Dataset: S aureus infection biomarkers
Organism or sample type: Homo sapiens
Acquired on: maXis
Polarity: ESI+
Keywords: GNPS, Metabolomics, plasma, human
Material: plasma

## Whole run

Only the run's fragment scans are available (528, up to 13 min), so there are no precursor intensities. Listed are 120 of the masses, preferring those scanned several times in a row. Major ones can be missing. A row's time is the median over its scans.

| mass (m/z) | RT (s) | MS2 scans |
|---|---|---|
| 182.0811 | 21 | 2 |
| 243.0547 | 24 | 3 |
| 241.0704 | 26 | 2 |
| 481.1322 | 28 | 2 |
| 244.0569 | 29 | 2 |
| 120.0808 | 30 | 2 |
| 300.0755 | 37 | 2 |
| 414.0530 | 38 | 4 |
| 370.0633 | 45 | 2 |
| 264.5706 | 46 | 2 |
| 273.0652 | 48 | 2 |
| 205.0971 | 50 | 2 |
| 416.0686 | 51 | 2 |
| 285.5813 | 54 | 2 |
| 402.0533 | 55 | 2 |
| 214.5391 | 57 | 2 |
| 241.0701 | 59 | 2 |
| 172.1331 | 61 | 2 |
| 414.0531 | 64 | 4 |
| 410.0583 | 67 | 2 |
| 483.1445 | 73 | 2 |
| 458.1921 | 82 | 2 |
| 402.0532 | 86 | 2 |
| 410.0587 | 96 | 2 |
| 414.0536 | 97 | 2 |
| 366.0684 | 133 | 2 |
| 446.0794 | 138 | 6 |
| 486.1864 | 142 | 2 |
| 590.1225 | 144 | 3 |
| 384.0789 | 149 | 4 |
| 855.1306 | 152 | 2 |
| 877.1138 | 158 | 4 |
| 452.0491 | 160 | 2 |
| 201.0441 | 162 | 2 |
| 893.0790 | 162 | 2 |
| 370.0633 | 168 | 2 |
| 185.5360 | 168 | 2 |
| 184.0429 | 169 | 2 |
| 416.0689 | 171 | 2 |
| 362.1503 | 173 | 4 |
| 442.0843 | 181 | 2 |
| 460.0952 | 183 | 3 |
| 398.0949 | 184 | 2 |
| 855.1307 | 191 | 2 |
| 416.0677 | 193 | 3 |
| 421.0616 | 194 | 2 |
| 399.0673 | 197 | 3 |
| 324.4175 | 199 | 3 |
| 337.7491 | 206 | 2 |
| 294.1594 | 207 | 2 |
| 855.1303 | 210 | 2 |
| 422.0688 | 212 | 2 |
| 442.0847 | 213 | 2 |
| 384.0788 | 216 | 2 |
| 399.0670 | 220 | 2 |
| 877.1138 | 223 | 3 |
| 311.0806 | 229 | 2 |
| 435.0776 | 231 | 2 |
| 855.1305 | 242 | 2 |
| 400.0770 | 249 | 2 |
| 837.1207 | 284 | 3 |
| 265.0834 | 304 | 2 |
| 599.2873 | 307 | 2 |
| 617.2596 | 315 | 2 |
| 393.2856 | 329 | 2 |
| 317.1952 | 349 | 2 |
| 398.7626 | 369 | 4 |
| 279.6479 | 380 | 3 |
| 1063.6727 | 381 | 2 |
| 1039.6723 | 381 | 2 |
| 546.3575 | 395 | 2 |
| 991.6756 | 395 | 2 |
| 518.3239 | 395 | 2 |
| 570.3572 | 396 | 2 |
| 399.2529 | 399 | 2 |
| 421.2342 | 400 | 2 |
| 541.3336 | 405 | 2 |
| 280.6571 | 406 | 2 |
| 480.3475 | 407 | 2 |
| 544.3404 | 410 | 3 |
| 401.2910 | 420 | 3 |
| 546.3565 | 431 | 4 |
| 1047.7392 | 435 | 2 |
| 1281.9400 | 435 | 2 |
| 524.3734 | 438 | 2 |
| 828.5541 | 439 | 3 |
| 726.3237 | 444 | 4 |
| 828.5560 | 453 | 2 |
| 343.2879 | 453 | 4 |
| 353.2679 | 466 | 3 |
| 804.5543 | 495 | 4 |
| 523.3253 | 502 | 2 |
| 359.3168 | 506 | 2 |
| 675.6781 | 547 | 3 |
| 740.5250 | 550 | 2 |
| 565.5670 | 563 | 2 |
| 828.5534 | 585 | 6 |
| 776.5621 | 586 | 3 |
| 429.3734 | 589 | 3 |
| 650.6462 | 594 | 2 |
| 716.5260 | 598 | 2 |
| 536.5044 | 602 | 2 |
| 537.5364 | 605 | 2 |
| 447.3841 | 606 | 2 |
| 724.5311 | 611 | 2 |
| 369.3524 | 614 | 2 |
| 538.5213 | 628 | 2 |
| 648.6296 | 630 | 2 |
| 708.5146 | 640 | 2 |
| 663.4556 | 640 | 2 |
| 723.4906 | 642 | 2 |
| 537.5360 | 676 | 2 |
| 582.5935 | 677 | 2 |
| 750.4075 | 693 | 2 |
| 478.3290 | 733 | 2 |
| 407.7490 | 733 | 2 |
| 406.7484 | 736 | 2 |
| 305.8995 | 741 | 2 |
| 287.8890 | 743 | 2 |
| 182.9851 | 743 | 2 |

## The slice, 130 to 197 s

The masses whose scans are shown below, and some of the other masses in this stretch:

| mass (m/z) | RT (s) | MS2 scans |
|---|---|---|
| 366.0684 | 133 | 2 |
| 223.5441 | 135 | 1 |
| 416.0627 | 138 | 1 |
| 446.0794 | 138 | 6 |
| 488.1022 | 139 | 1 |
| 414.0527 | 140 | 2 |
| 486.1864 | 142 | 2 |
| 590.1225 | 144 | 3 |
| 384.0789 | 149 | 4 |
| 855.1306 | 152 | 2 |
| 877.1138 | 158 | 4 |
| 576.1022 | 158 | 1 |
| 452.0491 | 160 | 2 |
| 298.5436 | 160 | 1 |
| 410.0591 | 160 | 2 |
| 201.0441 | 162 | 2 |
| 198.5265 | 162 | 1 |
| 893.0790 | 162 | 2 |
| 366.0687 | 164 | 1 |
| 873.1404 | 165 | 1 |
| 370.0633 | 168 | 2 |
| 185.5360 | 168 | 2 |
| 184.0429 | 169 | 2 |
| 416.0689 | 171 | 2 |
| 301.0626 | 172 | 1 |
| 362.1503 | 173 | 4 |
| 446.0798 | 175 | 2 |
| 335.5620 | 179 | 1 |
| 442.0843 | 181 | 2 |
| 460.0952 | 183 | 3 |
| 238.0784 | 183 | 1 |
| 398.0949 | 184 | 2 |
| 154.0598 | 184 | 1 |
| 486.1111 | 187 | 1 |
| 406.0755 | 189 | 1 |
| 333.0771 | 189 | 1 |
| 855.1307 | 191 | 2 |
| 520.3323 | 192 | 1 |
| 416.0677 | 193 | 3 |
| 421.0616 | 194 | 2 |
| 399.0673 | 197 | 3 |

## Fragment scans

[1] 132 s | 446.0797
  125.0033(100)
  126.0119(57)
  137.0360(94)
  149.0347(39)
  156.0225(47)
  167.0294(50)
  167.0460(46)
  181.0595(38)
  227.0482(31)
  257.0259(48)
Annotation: Ion C15H20N5O7S2+, likely [M+H]+ of C15H19N5O7S2; structure open.
Peaks:
m/z 126.0119 C4H4N3S+
m/z 137.0360 C6H5N2O2+
m/z 149.0347 C7H5N2O2+
m/z 156.0225 C5H6N3OS+
m/z 167.0460 C7H7N2O3+
m/z 227.0482 C9H11N2O3S+

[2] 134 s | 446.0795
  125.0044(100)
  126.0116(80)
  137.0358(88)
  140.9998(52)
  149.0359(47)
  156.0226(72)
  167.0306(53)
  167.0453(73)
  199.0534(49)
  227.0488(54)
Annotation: Ion C15H20N5O7S2+, likely [M+H]+ of C15H19N5O7S2; structure open.
Peaks:
m/z 126.0116 C4H4N3S+
m/z 137.0358 C6H5N2O2+
m/z 140.9998 C6H5O2S+
m/z 149.0359 C7H5N2O2+
m/z 156.0226 C5H6N3OS+
m/z 167.0453 C7H7N2O3+
m/z 199.0534 C8H11N2O2S+
m/z 227.0488 C9H11N2O3S+

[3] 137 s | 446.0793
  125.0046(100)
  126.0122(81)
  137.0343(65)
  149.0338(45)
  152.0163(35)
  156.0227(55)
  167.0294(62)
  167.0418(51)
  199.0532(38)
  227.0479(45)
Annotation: Ion C15H20N5O7S2+, likely [M+H]+ of C15H19N5O7S2; structure open.
Peaks:
m/z 126.0122 C4H4N3S+
m/z 137.0343 C6H5N2O2+
m/z 149.0338 C7H5N2O2+
m/z 152.0163 C7H6NOS+
m/z 156.0227 C5H6N3OS+
m/z 199.0532 C8H11N2O2S+

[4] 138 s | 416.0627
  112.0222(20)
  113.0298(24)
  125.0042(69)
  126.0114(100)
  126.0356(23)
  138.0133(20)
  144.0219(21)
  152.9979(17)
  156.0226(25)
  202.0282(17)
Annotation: No confident formula. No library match.

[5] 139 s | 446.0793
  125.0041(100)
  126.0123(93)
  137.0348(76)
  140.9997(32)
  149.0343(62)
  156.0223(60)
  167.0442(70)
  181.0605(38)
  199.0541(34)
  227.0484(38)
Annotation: Ion C15H20N5O7S2+, likely [M+H]+ of C15H19N5O7S2; structure open.
Peaks:
m/z 126.0123 C4H4N3S+
m/z 137.0348 C6H5N2O2+
m/z 140.9997 C6H5O2S+
m/z 149.0343 C7H5N2O2+
m/z 156.0223 C5H6N3OS+
m/z 181.0605 C8H9N2O3+
m/z 199.0541 C8H11N2O2S+
m/z 227.0484 C9H11N2O3S+

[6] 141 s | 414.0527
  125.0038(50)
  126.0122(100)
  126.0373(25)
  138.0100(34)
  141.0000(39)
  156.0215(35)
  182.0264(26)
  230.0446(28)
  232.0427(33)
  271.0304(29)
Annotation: Best ion formula, uncertain: C14H16N5O6S2+.
Peaks:
m/z 126.0122 C4H4N3S+
m/z 126.0373 C6H8NS+
m/z 141.0000 C6H5O2S+
m/z 156.0215 C5H6N3OS+
m/z 182.0264 C8H8NO2S+

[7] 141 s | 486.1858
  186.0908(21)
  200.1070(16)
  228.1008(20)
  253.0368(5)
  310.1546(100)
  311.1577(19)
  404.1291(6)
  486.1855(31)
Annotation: [M+H]+ of C24H27N3O8; a weak lead is Cc1nccn1CC1CCc2c(c3cccc(OC4OC(C(=O)O)C(O)C(O)C4O)c3n2C)C1=O or something close to it.
Peaks:
m/z 186.0908 C12H12NO+
m/z 200.1070 C13H14NO+
m/z 228.1008 C14H14NO2+
m/z 310.1546 C18H20N3O2+
m/z 404.1291 C22H18N3O5+
m/z 486.1855 precursor

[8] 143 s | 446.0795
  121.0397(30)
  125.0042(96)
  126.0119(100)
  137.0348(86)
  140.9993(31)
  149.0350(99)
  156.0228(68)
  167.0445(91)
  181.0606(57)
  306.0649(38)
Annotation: Ion C15H20N5O7S2+, likely [M+H]+ of C15H19N5O7S2; structure open.
Peaks:
m/z 121.0397 C6H5N2O+
m/z 126.0119 C4H4N3S+
m/z 137.0348 C6H5N2O2+
m/z 149.0350 C7H5N2O2+
m/z 156.0228 C5H6N3OS+
m/z 167.0445 C7H7N2O3+
m/z 181.0606 C8H9N2O3+

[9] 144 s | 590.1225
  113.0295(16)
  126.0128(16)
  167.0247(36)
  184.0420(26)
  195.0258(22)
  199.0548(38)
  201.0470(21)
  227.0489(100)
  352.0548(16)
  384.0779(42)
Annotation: Ranked ion formulas (unconfirmed): C23H28NO15S+ 0.13. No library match.

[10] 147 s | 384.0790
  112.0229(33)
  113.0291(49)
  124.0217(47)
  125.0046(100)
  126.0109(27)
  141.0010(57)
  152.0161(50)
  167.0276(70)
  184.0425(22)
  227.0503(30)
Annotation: Best ion formula, uncertain: C14H18N5O4S2+.
Peaks:
m/z 112.0229 C5H6NS+
m/z 124.0217 C6H6NS+
m/z 141.0010 C6H5O2S+
m/z 152.0161 C7H6NOS+
m/z 167.0276 C7H7N2OS+
m/z 184.0425 C8H10NO2S+

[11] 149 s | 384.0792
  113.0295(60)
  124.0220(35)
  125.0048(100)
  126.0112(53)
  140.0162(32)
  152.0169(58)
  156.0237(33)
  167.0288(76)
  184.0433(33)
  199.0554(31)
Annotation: Ion C14H18N5O4S2+, likely [M+H]+ of C14H17N5O4S2; structure open.
Peaks:
m/z 124.0220 C6H6NS+
m/z 126.0112 C4H4N3S+
m/z 140.0162 C6H6NOS+
m/z 152.0169 C7H6NOS+
m/z 156.0237 C5H6N3OS+
m/z 167.0288 C7H7N2OS+
m/z 184.0433 C8H10NO2S+
Ranked candidates for C14H17N5O4S2 [M+H]+:
COCC1=CSC2C(NC(=O)C(=NOC)c3csc(N)n3)C(=O)N2C1 (in silico) (11%)
not listed (89%)

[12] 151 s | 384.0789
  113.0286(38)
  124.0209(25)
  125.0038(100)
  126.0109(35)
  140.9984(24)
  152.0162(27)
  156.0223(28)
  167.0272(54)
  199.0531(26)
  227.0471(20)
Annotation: Best ion formula, uncertain: C14H18N5O4S2+.
Peaks:
m/z 124.0209 C6H6NS+
m/z 126.0109 C4H4N3S+
m/z 152.0162 C7H6NOS+
m/z 156.0223 C5H6N3OS+
m/z 167.0272 C7H7N2OS+
m/z 199.0531 C8H11N2O2S+

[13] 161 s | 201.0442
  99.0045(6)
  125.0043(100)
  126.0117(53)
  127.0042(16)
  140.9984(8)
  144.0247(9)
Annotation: Likely calcium adduct ion: CaC5H14O4Na+.

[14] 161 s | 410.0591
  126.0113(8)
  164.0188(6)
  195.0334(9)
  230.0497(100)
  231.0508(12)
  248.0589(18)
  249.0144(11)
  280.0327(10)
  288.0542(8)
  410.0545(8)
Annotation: Ranked ion formulas (unconfirmed): C14H20NO9S2+ 0.39. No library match.

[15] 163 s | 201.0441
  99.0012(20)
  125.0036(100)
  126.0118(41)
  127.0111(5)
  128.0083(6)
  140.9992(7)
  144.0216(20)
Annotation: Likely calcium adduct ion: CaC5H14O4Na+.

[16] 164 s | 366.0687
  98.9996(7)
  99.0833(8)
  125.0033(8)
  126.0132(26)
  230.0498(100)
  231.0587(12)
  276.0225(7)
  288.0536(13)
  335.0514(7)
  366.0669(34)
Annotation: Level 4: C16H14F2N3O3S+.
Peaks:
m/z 98.9996 C3FN2O+

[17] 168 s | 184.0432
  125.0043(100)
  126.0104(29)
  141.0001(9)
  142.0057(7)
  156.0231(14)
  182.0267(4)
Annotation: Ranked ion formulas (unconfirmed): C8H10NO2S+ 0.91. Top candidate: [M+H]+ of C8H9NO2S. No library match.

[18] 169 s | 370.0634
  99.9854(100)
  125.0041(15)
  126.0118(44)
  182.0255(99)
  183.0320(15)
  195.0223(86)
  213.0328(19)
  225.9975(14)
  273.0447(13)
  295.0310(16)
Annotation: Best ion formula, uncertain: C13H16N5O4S2+.
Peaks:
m/z 99.9854 C3H2NOS+
m/z 126.0118 C4H4N3S+
m/z 195.0223 C8H7N2O2S+
m/z 213.0328 C8H9N2O3S+
m/z 273.0447 C12H9N4O2S+
m/z 295.0310 C11H11N4O2S2+

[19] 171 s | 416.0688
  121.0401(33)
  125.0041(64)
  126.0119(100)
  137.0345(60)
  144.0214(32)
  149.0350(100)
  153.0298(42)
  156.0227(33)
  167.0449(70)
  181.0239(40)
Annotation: Ion C14H18N5O6S2+, likely [M+H]+ of C14H17N5O6S2; structure open.
Peaks:
m/z 121.0401 C6H5N2O+
m/z 126.0119 C4H4N3S+
m/z 137.0345 C6H5N2O2+
m/z 149.0350 C7H5N2O2+
m/z 153.0298 C6H5N2O3+
m/z 156.0227 C5H6N3OS+
m/z 167.0449 C7H7N2O3+
m/z 181.0239 C7H5N2O4+
Ranked candidates for C14H17N5O6S2 [M+H]+:
CON=C(C(=O)NC(C(=O)O)C1NC(C(=O)O)=C(C)CS1)c1csc(N)n1 (in silico) (6%)
CON=C(C(=O)NC1C(=O)N2C1SCC(CO)C2C(=O)O)c1csc(N)n1 (in silico) (5%)
CON=C(C(=O)NC(C(=O)OC)C1NC(C(=O)O)=CCS1)c1csc(N)n1 (4%)
CON=C(C(=O)NC(C(=O)O)C1NC2C(=O)OCC2CS1)c1csc(N)n1 (3%)
not listed (82%)

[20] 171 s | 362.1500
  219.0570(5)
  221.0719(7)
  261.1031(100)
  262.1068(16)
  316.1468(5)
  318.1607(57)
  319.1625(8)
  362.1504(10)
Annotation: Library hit: Levofloxacin; C18H20FN3O4; [M+H]+; c1c(F)c(N2CCN(C)CC2)c2c3c1c(=O)c(C(=O)O)cn3C(C)CO2.
Peaks:
m/z 219.0570 C11H8FN2O2+
m/z 221.0719 C11H10FN2O2+
m/z 316.1468 C17H19FN3O2+
m/z 318.1607 C17H21FN3O2+
m/z 362.1504 precursor

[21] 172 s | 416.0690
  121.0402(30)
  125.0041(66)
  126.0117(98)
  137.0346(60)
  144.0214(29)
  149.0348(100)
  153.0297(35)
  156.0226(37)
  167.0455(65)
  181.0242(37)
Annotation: Ion C14H18N5O6S2+, likely [M+H]+ of C14H17N5O6S2; structure open.
Peaks:
m/z 121.0402 C6H5N2O+
m/z 126.0117 C4H4N3S+
m/z 137.0346 C6H5N2O2+
m/z 149.0348 C7H5N2O2+
m/z 153.0297 C6H5N2O3+
m/z 156.0226 C5H6N3OS+
m/z 167.0455 C7H7N2O3+
m/z 181.0242 C7H5N2O4+
Ranked candidates for C14H17N5O6S2 [M+H]+:
CON=C(C(=O)NC(C(=O)O)C1NC(C(=O)O)=C(C)CS1)c1csc(N)n1 (in silico) (6%)
CON=C(C(=O)NC1C(=O)N2C1SCC(CO)C2C(=O)O)c1csc(N)n1 (in silico) (5%)
CON=C(C(=O)NC(C(=O)OC)C1NC(C(=O)O)=CCS1)c1csc(N)n1 (4%)
CON=C(C(=O)NC(C(=O)O)C1NC2C(=O)OCC2CS1)c1csc(N)n1 (3%)
not listed (82%)

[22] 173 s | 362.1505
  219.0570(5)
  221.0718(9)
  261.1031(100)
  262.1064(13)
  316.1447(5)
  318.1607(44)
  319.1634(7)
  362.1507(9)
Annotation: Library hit: Levofloxacin; C18H20FN3O4; [M+H]+; n12cc(C(=O)O)c(=O)c3cc(F)c(N4CCN(C)CC4)c(c31)OCC2C. A positional isomer or stereoisomer could give the same spectrum.
Peaks:
m/z 219.0570 C11H8FN2O2+
m/z 221.0718 C11H10FN2O2+
m/z 316.1447 C17H19FN3O2+
m/z 318.1607 C17H21FN3O2+
m/z 362.1507 precursor

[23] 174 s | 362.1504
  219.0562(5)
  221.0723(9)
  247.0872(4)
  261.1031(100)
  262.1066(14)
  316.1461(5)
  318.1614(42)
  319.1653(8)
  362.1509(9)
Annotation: Neutral formula C18H20FN3O4 ([M+H]+); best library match Levofloxacin, SMILES CC1COc2c(N3CCN(C)CC3)c(F)cc3c(=O)c(C(=O)O)cn1c23.
Peaks:
m/z 219.0562 C11H8FN2O2+
m/z 221.0723 C11H10FN2O2+
m/z 316.1461 C17H19FN3O2+
m/z 318.1614 C17H21FN3O2+
m/z 362.1509 precursor

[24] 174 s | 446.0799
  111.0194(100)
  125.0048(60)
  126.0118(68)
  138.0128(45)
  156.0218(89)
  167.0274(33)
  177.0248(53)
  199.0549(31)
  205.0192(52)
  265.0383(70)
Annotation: Best ion formula, uncertain: C15H20N5O7S2+.
Peaks:
m/z 111.0194 C4H3N2O2+
m/z 126.0118 C4H4N3S+
m/z 138.0128 C5H4N3S+
m/z 156.0218 C5H6N3OS+
m/z 167.0274 C7H7N2OS+
Ranked candidates for C15H19N5O7S2 [M+H]+:
CON=C(C(=O)NC1C(=O)N2CC(O)(COC(C)=O)C(O)SC12)c1csc(N)n1 (in silico) (9%)
COCC1=C(C(=O)O)NC(C(NC(=O)C(=NOC)c2csc(N)n2)C(=O)O)SC1 (6%)
not listed (85%)

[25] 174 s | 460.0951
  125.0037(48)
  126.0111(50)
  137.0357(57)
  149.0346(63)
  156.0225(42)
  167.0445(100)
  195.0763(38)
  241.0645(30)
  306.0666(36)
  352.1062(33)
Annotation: Best ion formula, uncertain: C16H22N5O7S2+. This ion alone may not settle the call.
Peaks:
m/z 126.0111 C4H4N3S+
m/z 137.0357 C6H5N2O2+
m/z 149.0346 C7H5N2O2+
m/z 156.0225 C5H6N3OS+
m/z 167.0445 C7H7N2O3+
m/z 195.0763 C9H11N2O3+
m/z 241.0645 C10H13N2O3S+
m/z 352.1062 C14H18N5O4S+

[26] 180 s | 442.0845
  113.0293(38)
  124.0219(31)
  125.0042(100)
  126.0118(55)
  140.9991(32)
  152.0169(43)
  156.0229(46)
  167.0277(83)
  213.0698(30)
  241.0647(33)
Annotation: Ion C16H20N5O6S2+, likely [M+H]+ of C16H19N5O6S2; structure open.
Peaks:
m/z 124.0219 C6H6NS+
m/z 126.0118 C4H4N3S+
m/z 152.0169 C7H6NOS+
m/z 156.0229 C5H6N3OS+
m/z 167.0277 C7H7N2OS+
m/z 213.0698 C9H13N2O2S+
m/z 241.0647 C10H13N2O3S+

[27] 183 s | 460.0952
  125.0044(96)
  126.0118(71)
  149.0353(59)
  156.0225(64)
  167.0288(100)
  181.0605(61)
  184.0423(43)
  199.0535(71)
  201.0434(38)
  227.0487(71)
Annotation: The ion is C16H22N5O7S2+. This ion alone may not settle the call.
Peaks:
m/z 126.0118 C4H4N3S+
m/z 149.0353 C7H5N2O2+
m/z 156.0225 C5H6N3OS+
m/z 181.0605 C8H9N2O3+
m/z 184.0423 C8H10NO2S+
m/z 227.0487 C9H11N2O3S+

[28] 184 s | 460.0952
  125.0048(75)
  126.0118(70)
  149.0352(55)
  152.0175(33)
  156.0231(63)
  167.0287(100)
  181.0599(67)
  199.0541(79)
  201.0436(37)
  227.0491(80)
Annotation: The ion is C16H22N5O7S2+. This ion alone may not settle the call.
Peaks:
m/z 126.0118 C4H4N3S+
m/z 149.0352 C7H5N2O2+
m/z 152.0175 C7H6NOS+
m/z 156.0231 C5H6N3OS+
m/z 227.0491 C9H11N2O3S+

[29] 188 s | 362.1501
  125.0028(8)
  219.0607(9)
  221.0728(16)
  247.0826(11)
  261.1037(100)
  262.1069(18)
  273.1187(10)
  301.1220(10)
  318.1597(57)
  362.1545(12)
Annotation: Tentative: Levofloxacin (C18H20FN3O4, [M+H]+), CC1COc2c(N3CCN(C)CC3)c(F)cc3c(=O)c(C(=O)O)cn1c23, or a close isomer.
Peaks:
m/z 219.0607 C16H8F+
m/z 221.0728 C11H10FN2O2+
m/z 318.1597 C17H21FN3O2+
m/z 362.1545 precursor

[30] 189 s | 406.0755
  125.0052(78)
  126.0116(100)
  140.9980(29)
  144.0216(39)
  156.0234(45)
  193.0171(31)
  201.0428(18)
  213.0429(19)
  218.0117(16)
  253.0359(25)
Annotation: Ranked ion formulas (unconfirmed): C14H20N3O7S2+ 0.12. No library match.

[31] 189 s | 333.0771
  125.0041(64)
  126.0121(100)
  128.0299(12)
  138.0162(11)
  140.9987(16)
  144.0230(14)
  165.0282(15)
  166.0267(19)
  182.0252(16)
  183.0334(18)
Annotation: No confident formula. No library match.

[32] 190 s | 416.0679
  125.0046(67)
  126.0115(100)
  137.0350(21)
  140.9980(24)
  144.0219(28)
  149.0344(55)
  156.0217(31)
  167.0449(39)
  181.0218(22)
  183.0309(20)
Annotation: Ion C14H18N5O6S2+, likely [M+H]+ of C14H17N5O6S2; structure open.
Peaks:
m/z 126.0115 C4H4N3S+
m/z 137.0350 C6H5N2O2+
m/z 144.0219 C4H6N3OS+
m/z 149.0344 C7H5N2O2+
m/z 156.0217 C5H6N3OS+
m/z 167.0449 C7H7N2O3+
Ranked candidates for C14H17N5O6S2 [M+H]+:
CON=C(C(=O)NC(C(=O)O)C1NC(C(=O)O)=C(C)CS1)c1csc(N)n1 (in silico) (6%)
CON=C(C(=O)NC1C(=O)N2C1SCC(CO)C2C(=O)O)c1csc(N)n1 (in silico) (5%)
CON=C(C(=O)NC(C(=O)OC)C1NC(C(=O)O)=CCS1)c1csc(N)n1 (4%)
CON=C(C(=O)NC(C(=O)O)C1NC2C(=O)OCC2CS1)c1csc(N)n1 (3%)
not listed (82%)

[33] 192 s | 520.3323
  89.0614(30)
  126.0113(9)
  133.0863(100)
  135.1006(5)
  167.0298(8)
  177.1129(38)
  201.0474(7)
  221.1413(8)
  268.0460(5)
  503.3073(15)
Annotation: undecaethylene glycol, OCCOCCOCCOCCOCCOCCOCCOCCOCCOCCOCCO; C22H46O12, [M+NH4]+. No standard was run. Class: Organooxygen compounds.
Peaks:
m/z 89.0614 C4H9O2+ (*CCOCCO)
m/z 133.0863 C6H13O3+ (*CCOCCOCCO)
m/z 135.1006 C6H15O3+ (*CCOCCOCCO)
m/z 177.1129 C8H17O4+ (*CCOCCOCCOCCO)
m/z 503.3073 C22H47O12+
Ranked candidates for C22H46O12 [M+NH4]+:
undecaethylene glycol, OCCOCCOCCOCCOCCOCCOCCOCCOCCOCCOCCO (92%)
not listed (8%)

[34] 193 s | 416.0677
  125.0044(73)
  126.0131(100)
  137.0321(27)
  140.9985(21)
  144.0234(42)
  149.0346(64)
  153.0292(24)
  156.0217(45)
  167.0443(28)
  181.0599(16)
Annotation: Ion C14H18N5O6S2+, likely [M+H]+ of C14H17N5O6S2; structure open.
Peaks:
m/z 126.0131 C4H4N3S+
m/z 144.0234 C4H6N3OS+
m/z 149.0346 C7H5N2O2+
m/z 153.0292 C6H5N2O3+
m/z 156.0217 C5H6N3OS+

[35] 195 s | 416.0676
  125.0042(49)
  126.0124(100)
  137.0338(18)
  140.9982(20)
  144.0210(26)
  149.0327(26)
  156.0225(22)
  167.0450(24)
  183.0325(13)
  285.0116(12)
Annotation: Ion C14H18N5O6S2+, likely [M+H]+ of C14H17N5O6S2; structure open.
Peaks:
m/z 126.0124 C4H4N3S+
m/z 137.0338 C6H5N2O2+
m/z 156.0225 C5H6N3OS+
m/z 167.0450 C7H7N2O3+
m/z 285.0116 C9H9N4O3S2+

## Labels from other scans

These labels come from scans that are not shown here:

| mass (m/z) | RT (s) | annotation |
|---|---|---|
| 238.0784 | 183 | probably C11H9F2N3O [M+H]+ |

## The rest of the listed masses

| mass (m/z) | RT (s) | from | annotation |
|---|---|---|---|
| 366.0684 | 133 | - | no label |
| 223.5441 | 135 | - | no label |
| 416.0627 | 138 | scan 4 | no label |
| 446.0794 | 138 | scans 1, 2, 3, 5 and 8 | probably C15H19N5O7S2 [M+H]+ |
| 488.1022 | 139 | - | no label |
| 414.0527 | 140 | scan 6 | tentatively C14H16N5O6S2+ |
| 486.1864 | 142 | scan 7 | tentatively Cc1nccn1CC1CCc2c(c3cccc(OC4OC(C(=O)O)C(O)C(O)C4O)c3n2C)C1=O or an isomer, C24H27N3O8 [M+H]+ |
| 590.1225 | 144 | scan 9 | no label |
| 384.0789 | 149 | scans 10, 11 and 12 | probably C14H17N5O4S2 [M+H]+ |
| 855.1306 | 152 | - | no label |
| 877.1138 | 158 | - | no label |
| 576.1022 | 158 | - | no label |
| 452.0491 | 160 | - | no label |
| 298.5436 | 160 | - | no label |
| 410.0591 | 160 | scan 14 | no label |
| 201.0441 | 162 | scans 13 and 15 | probably a calcium adduct ion |
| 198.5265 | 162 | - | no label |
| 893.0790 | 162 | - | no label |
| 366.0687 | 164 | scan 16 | C16H14F2N3O3S+ |
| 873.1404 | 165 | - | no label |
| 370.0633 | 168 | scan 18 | tentatively C13H16N5O4S2+ |
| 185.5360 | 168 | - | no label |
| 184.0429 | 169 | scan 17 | no label |
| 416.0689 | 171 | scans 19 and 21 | probably C14H17N5O6S2 [M+H]+ |
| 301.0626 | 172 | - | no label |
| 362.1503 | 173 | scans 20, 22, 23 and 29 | putatively Levofloxacin, C18H20FN3O4 [M+H]+ |
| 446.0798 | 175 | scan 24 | tentatively C15H20N5O7S2+ |
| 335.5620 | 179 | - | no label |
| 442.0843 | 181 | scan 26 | probably C16H19N5O6S2 [M+H]+ |
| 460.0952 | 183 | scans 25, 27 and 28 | tentatively C16H22N5O7S2+ |
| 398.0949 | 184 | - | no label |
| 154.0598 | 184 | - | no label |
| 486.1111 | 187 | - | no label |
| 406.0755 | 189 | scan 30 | no label |
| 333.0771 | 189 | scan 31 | no label |
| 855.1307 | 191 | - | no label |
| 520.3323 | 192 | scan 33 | undecaethylene glycol, C22H46O12 [M+NH4]+, usually a lab contaminant |
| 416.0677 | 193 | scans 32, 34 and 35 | probably C14H17N5O6S2 [M+H]+ |
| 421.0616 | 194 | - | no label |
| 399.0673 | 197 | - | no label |